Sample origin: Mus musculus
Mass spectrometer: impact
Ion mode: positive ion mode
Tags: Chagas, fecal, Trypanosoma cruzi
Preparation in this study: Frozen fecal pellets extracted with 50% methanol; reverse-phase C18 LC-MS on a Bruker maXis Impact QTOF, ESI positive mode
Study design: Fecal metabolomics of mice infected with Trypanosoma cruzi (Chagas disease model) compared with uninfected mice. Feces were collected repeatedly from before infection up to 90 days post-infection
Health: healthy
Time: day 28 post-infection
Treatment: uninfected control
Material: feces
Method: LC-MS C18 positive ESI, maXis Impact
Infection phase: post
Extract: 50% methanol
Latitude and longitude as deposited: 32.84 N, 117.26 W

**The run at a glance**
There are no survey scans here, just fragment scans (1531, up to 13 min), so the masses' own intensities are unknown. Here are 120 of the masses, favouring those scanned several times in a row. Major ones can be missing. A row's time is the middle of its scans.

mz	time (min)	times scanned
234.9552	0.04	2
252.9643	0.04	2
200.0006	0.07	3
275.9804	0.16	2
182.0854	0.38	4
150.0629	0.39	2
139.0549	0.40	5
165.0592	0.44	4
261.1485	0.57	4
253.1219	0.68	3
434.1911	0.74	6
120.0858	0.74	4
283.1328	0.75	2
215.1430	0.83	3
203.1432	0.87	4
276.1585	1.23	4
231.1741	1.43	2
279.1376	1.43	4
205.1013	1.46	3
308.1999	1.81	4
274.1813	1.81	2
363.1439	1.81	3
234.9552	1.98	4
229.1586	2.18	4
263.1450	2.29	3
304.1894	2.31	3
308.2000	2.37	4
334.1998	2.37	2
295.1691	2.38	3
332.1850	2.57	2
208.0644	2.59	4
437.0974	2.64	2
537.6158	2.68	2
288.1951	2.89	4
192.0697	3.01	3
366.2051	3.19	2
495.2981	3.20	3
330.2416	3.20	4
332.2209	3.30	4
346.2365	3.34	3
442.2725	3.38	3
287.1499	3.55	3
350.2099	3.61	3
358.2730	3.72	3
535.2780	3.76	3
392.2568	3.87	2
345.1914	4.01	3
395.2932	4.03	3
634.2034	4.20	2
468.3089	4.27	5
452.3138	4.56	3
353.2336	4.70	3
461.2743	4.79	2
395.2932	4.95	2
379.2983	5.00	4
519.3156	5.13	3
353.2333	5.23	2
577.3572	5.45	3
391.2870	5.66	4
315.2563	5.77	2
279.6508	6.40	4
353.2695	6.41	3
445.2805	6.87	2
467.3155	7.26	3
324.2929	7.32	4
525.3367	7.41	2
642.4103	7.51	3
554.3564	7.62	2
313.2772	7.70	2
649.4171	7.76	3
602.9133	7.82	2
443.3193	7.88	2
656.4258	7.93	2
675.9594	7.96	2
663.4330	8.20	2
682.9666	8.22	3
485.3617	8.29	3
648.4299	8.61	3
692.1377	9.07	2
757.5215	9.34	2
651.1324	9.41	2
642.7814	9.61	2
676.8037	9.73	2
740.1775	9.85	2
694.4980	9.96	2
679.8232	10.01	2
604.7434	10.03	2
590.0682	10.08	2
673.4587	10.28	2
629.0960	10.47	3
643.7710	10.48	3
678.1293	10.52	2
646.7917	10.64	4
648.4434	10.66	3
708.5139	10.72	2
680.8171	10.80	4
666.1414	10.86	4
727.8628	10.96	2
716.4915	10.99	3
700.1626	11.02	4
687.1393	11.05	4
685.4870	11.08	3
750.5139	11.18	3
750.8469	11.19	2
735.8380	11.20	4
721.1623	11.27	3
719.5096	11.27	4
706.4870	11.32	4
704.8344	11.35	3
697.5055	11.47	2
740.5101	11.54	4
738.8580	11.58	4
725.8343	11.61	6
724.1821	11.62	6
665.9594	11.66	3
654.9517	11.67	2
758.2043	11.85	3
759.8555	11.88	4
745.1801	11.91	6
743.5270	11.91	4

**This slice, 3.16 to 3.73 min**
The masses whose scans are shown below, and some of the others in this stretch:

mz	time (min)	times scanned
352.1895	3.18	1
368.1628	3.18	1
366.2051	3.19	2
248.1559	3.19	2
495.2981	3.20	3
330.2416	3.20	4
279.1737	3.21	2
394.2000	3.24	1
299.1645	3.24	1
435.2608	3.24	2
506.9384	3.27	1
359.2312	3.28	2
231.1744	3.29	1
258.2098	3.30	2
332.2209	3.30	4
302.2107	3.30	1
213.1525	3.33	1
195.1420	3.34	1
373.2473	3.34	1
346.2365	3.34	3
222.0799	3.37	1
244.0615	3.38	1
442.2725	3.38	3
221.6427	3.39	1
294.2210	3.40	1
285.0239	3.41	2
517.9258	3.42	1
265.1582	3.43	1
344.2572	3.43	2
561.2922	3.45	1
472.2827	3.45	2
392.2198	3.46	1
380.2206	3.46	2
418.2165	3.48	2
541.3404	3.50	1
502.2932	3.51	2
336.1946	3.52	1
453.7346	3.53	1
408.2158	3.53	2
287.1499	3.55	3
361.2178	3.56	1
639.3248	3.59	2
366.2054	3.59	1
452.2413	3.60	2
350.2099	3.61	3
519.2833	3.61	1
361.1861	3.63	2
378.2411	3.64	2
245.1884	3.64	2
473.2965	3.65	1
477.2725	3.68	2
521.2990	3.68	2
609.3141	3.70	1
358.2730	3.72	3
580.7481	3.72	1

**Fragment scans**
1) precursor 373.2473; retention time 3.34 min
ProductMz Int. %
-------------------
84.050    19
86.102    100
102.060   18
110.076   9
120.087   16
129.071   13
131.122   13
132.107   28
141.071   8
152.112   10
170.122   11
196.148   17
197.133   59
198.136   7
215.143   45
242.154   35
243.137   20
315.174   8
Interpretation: C17H33N4O5+; most likely C17H32N4O5 as [M+H]+. No structure assigned.

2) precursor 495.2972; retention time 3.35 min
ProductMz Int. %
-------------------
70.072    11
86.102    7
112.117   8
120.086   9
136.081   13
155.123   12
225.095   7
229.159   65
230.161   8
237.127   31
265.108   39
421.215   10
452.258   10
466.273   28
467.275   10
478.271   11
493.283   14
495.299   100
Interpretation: C28H39N4O4+; most likely C28H38N4O4 as [M+H]+. No structure assigned. This scan alone may not settle the call.
Peaks: 495.299 = C28H39N4O4+ precursor; 478.271 = C28H36N3O4+ loss of NH3; 466.273 = C27H36N3O4+ loss of CH3N; 452.258 = C26H34N3O4+ loss of C2H5N; 421.215 = C25H29N2O4+ loss of C3H10N2; 229.159 = C16H21O+
Candidates for C28H38N4O4 [M+H]+, with the chance of each: O=C1CC2NCCCNCCCCN(CCCN1)C(=O)CCc1ccc(O)c(c1)Oc1ccc2cc1 (in silico) 11%; O=C1CC2NCCCNCCCCN(CCCN1)C(=O)C(Cc1ccc(O)cc1)c1cc2ccc1O (in silico) 3%; none of these 86%

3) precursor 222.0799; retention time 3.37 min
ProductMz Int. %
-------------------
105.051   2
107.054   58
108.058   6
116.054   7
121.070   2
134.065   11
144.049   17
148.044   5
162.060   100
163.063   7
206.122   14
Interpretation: C8H16NO4S+; most likely C8H15NO4S as [M+H]+. No structure assigned.
Peaks: 162.060 = C6H12NO2S+ loss of C2H4O2; 148.044 = C5H10NO2S+ loss of C3H6O2; 144.049 = C6H10NOS+ loss of C2H6O3; 134.065 = C5H12NOS+ loss of C3H4O3; 116.054 = C5H10NS+; 107.054 = C4H11OS+

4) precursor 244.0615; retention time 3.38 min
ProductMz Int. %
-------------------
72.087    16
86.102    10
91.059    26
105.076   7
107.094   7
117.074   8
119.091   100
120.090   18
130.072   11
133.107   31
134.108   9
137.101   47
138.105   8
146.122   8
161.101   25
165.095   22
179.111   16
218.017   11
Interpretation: Comes out with scan 3, and together they fit one molecule, C8H15NO4S, as [M+H]+ there and [M+Na]+ here. The ion is then C8H15NNaO4S+.

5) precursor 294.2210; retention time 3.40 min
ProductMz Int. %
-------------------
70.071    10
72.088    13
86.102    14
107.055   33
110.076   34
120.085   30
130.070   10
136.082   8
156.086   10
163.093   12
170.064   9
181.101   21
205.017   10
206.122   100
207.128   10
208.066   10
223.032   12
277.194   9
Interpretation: Tentative composition C16H28N3O2+. Some main peaks are unassigned, so the spectrum may be mixed.

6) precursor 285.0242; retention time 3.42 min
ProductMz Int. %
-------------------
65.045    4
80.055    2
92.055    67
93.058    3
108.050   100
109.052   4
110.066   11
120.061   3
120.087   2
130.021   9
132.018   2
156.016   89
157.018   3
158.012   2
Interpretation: Tentative composition C10H10ClN4O2S+. This scan alone may not settle the call. Some main peaks are unassigned, so the spectrum may be mixed.

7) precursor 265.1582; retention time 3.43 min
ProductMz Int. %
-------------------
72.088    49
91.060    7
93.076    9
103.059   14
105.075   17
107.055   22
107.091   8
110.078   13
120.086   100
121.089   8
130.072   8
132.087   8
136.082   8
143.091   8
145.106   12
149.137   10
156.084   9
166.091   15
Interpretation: Composition C14H21N2O3+; not identified further. Some main peaks are unassigned, so the spectrum may be mixed.

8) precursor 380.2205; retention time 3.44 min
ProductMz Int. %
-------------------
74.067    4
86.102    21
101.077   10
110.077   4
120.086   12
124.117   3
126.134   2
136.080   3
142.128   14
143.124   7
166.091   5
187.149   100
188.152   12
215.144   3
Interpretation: C19H30N3O5+; most likely C19H29N3O5 as [M+H]+. No structure assigned.
Peaks: 187.149 = C14H19+
Candidates for C19H29N3O5 [M+H]+, with the chance of each: Thr-Leu-Phe, CC(C)CC(NC(=O)C(N)C(C)O)C(=O)NC(Cc1ccccc1)C(=O)O 12%; Thr-Ile-Phe, CCC(C)C(NC(=O)C(N)C(C)O)C(=O)NC(Cc1ccccc1)C(=O)O 11%; none of these 77%

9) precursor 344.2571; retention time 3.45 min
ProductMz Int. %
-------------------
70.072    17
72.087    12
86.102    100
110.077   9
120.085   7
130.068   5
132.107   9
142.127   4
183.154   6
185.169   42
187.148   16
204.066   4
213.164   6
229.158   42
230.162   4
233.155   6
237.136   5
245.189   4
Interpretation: Tentative composition C17H34N3O4+. This scan alone may not settle the call. Some main peaks are unassigned, so the spectrum may be mixed.

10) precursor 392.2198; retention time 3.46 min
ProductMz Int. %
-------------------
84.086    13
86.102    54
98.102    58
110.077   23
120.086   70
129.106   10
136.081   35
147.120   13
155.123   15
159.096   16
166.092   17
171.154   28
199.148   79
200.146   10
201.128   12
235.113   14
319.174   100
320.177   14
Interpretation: Tentative composition C20H30N3O5+. This scan alone may not settle the call. Some main peaks are unassigned, so the spectrum may be mixed.

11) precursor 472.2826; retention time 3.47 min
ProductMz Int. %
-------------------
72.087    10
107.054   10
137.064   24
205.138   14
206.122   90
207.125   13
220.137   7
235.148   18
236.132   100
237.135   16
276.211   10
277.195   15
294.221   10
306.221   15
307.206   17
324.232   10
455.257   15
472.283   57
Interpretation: Tentative composition C26H38N3O5+.
Peaks: 472.283 = C26H38N3O5+ precursor; 455.257 = C26H35N2O5+ loss of NH3; 235.148 = C18H19+
Candidates for C26H37N3O5 [M+H]+, with the chance of each: COc1cc(CCC(=O)NCCCN(CCCCN)C(=O)CCc2ccc(O)cc2)ccc1O (in silico) 7%; COc1cc(CCC(=O)NCCCCNCCCNC(=O)CCc2ccc(O)cc2)ccc1O (in silico) 3%; none of these 90%

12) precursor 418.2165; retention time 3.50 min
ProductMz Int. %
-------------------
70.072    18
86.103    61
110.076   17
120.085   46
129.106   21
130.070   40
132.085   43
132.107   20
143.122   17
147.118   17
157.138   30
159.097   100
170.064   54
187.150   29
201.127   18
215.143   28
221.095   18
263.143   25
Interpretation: Small ions: 147.118 C11H15+. No confident formula. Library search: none.

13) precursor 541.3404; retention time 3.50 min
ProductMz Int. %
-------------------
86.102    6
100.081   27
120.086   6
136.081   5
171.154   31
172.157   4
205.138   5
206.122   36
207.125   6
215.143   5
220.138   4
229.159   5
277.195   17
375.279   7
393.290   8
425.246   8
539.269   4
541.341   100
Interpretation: Tentative composition C30H45N4O5+. This scan alone may not settle the call.

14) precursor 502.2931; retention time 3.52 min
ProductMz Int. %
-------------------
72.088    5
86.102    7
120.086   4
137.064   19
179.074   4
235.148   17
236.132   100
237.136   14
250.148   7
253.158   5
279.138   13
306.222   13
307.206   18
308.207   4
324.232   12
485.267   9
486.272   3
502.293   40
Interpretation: Tentative composition C27H40N3O6+.
Peaks: 502.293 = C27H40N3O6+ precursor; 485.267 = C27H37N2O6+ loss of NH3; 235.148 = C18H19+
Candidates for C27H39N3O6 [M+H]+, with the chance of each: COc1cc(CCC(=O)NCCCN(CCCCN)C(=O)CCc2ccc(O)c(OC)c2)ccc1O (in silico) 9%; COc1cc(CCC(=O)NCCCCNCCCNC(=O)CCc2ccc(O)c(OC)c2)ccc1O (in silico) 4%; none of these 87%

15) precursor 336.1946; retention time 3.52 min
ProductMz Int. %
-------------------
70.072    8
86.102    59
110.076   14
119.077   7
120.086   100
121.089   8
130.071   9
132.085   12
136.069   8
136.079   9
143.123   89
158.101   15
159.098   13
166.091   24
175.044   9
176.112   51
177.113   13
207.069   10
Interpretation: Composition C17H26N3O4+; not identified further. Some main peaks are unassigned, so the spectrum may be mixed.

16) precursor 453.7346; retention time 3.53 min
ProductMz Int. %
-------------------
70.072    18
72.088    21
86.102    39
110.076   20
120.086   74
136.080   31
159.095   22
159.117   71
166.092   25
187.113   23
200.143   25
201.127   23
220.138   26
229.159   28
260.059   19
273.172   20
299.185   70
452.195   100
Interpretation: No confident formula. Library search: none.

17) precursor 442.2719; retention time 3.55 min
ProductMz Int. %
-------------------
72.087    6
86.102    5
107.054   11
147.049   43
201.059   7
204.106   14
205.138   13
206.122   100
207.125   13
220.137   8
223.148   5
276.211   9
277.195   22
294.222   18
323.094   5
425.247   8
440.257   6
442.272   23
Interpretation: Composition C25H36N3O4+; not identified further. This scan alone may not settle the call. Some main peaks are unassigned, so the spectrum may be mixed.

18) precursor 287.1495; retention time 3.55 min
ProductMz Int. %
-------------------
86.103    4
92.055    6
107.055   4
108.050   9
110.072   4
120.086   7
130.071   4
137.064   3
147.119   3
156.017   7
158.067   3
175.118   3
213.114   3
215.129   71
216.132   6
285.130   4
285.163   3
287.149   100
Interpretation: C12H24NaO6+; most likely C12H24O6 as [M+Na]+. No structure assigned. This scan alone may not settle the call.
Peaks: 287.149 = C12H24NaO6+ precursor; 215.129 = C11H19O4+; 213.114 = C11H17O4+
Candidates for C12H24O6 [M+Na]+, with the chance of each: 3-[2-[2-(2-propoxyethoxy)ethoxy]ethoxy]propanoic acid, CCCOCCOCCOCCOCCC(=O)O 39%; none of these 61%

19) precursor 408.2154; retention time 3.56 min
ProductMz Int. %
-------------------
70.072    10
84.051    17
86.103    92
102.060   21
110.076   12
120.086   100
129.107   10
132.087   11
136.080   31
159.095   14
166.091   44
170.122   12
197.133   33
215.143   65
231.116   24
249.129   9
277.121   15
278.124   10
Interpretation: C20H30N3O6+; most likely C20H29N3O6 as [M+H]+. No structure assigned.

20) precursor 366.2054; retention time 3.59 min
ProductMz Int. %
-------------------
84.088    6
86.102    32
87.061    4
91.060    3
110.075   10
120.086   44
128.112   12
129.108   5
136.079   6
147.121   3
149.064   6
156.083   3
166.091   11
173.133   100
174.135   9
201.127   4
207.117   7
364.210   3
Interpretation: [M+H]+ of C18H27N3O5; a weak lead is Leu-Ser-Phe, CC(C)CC(N)C(=O)NC(CO)C(=O)NC(Cc1ccccc1)C(=O)O or something close to it.

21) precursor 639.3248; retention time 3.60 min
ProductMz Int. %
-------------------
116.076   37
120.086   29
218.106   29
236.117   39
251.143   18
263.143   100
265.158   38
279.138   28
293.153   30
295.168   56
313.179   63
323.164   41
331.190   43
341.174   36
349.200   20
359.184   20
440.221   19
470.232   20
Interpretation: Tentative composition C30H47N4O11+.
Peaks: 359.184 = C16H27N2O7+; 265.158 = C14H21N2O3+
Candidates for C30H46N4O11 [M+H]+, with the chance of each: CC(C)CC(NC(=O)C(NCC(=O)C(O)C(O)C(O)CO)C(C)O)C(=O)NC(Cc1ccccc1)C(=O)N1CCCC1C(=O)O (in silico) 14%; none of these 86%

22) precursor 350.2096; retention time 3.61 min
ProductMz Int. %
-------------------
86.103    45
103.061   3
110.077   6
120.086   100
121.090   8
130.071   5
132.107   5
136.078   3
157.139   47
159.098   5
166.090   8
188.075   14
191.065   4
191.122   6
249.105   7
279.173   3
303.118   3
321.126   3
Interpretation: C18H28N3O4+; most likely C18H27N3O4 as [M+H]+. No structure assigned. Some main peaks are unassigned, so the spectrum may be mixed.

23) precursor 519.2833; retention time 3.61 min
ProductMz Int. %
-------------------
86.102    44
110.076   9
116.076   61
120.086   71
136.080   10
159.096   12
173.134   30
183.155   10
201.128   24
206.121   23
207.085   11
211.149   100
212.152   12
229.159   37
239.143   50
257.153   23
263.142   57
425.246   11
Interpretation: C26H39N4O7+; most likely C26H38N4O7 as [M+H]+. No structure assigned.
Peaks: 425.246 = C25H33N2O4+ loss of CH6N2O3; 211.149 = C16H19+; 201.128 = C14H17O+; 173.134 = C13H17+

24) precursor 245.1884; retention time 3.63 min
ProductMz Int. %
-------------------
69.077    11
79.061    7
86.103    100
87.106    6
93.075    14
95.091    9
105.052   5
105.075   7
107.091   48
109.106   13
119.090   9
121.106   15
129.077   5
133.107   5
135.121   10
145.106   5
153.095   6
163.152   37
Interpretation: Tentative composition C12H25N2O3+. This scan alone may not settle the call. Some main peaks are unassigned, so the spectrum may be mixed.

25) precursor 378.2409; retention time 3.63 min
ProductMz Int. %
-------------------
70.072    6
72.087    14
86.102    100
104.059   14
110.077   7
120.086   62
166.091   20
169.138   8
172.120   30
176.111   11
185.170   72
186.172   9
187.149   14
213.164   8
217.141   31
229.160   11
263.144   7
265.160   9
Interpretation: Tentative composition C20H32N3O4+. This scan alone may not settle the call. Some main peaks are unassigned, so the spectrum may be mixed.

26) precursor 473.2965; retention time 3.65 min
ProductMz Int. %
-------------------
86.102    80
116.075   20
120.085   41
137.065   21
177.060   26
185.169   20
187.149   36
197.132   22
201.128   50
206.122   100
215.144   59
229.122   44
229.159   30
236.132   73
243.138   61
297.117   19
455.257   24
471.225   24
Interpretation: C22H41N4O7+; most likely C22H40N4O7 as [M+H]+. No structure assigned. This scan alone may not settle the call.
Peaks: 243.138 = C16H19O2+; 229.159 = C16H21O+; 215.144 = C15H19O+; 201.128 = C14H17O+; 197.132 = C15H17+; 187.149 = C14H19+

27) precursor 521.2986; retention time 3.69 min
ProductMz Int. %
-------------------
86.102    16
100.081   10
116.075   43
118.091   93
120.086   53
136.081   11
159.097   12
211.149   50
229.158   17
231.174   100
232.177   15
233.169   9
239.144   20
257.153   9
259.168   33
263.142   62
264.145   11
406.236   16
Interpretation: Tentative composition C26H41N4O7+.
Peaks: 406.236 = C21H32N3O5+; 259.168 = C12H23N2O4+; 257.153 = C12H21N2O4+; 239.144 = C17H19O+; 211.149 = C16H19+

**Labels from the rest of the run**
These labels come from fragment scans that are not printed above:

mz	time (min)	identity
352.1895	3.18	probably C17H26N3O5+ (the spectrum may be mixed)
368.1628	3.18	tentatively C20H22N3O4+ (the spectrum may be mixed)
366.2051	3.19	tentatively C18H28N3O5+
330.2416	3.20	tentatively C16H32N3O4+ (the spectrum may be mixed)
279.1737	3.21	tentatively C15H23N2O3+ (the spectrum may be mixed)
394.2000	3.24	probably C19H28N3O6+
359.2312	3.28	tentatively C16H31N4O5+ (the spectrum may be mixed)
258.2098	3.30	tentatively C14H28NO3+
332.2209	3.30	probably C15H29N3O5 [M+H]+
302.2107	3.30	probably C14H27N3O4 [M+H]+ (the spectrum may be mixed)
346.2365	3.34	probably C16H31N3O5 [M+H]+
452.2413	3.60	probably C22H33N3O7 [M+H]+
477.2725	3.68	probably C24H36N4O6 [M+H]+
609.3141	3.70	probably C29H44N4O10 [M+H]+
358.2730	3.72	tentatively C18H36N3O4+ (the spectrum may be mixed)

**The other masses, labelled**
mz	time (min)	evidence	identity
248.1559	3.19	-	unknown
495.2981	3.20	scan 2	probably C28H38N4O4 [M+H]+
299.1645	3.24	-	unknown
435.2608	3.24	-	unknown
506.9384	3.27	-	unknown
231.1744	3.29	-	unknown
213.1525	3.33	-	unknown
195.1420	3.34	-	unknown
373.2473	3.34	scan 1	probably C17H32N4O5 [M+H]+
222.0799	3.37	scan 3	probably C8H15NO4S [M+H]+
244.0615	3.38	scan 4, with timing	probably [M+Na]+ of the molecule that gives 222.0799 (C8H15NO4S)
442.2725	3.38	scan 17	probably C25H36N3O4+ (the spectrum may be mixed)
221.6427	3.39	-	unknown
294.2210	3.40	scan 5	tentatively C16H28N3O2+ (the spectrum may be mixed)
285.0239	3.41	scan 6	tentatively C10H10ClN4O2S+ (the spectrum may be mixed)
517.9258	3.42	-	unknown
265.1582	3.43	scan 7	probably C14H21N2O3+ (the spectrum may be mixed)
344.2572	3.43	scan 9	tentatively C17H34N3O4+ (the spectrum may be mixed)
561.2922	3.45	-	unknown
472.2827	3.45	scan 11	tentatively C26H38N3O5+
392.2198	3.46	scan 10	tentatively C20H30N3O5+ (the spectrum may be mixed)
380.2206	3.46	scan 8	probably C19H29N3O5 [M+H]+
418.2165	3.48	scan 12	unknown
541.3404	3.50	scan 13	tentatively C30H45N4O5+
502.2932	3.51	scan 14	tentatively C27H40N3O6+
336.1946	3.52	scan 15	probably C17H26N3O4+ (the spectrum may be mixed)
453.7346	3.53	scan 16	unknown
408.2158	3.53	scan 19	probably C20H29N3O6 [M+H]+
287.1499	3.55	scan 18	probably C12H24O6 [M+Na]+
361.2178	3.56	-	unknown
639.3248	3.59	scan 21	tentatively C30H47N4O11+
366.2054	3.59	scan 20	tentatively Leu-Ser-Phe or an isomer, C18H27N3O5 [M+H]+
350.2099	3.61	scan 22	probably C18H27N3O4 [M+H]+ (the spectrum may be mixed)
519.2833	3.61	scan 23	probably C26H38N4O7 [M+H]+
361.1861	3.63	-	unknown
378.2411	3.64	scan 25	tentatively C20H32N3O4+ (the spectrum may be mixed)
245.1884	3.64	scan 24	tentatively C12H25N2O3+ (the spectrum may be mixed)
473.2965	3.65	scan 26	probably C22H40N4O7 [M+H]+
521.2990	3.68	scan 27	tentatively C26H41N4O7+
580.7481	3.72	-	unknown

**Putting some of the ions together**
- At 3.37 min, 2 masses probably come from one molecule, C8H15NO4S: 222.0799 [M+H]+ and 244.0615 [M+Na]+.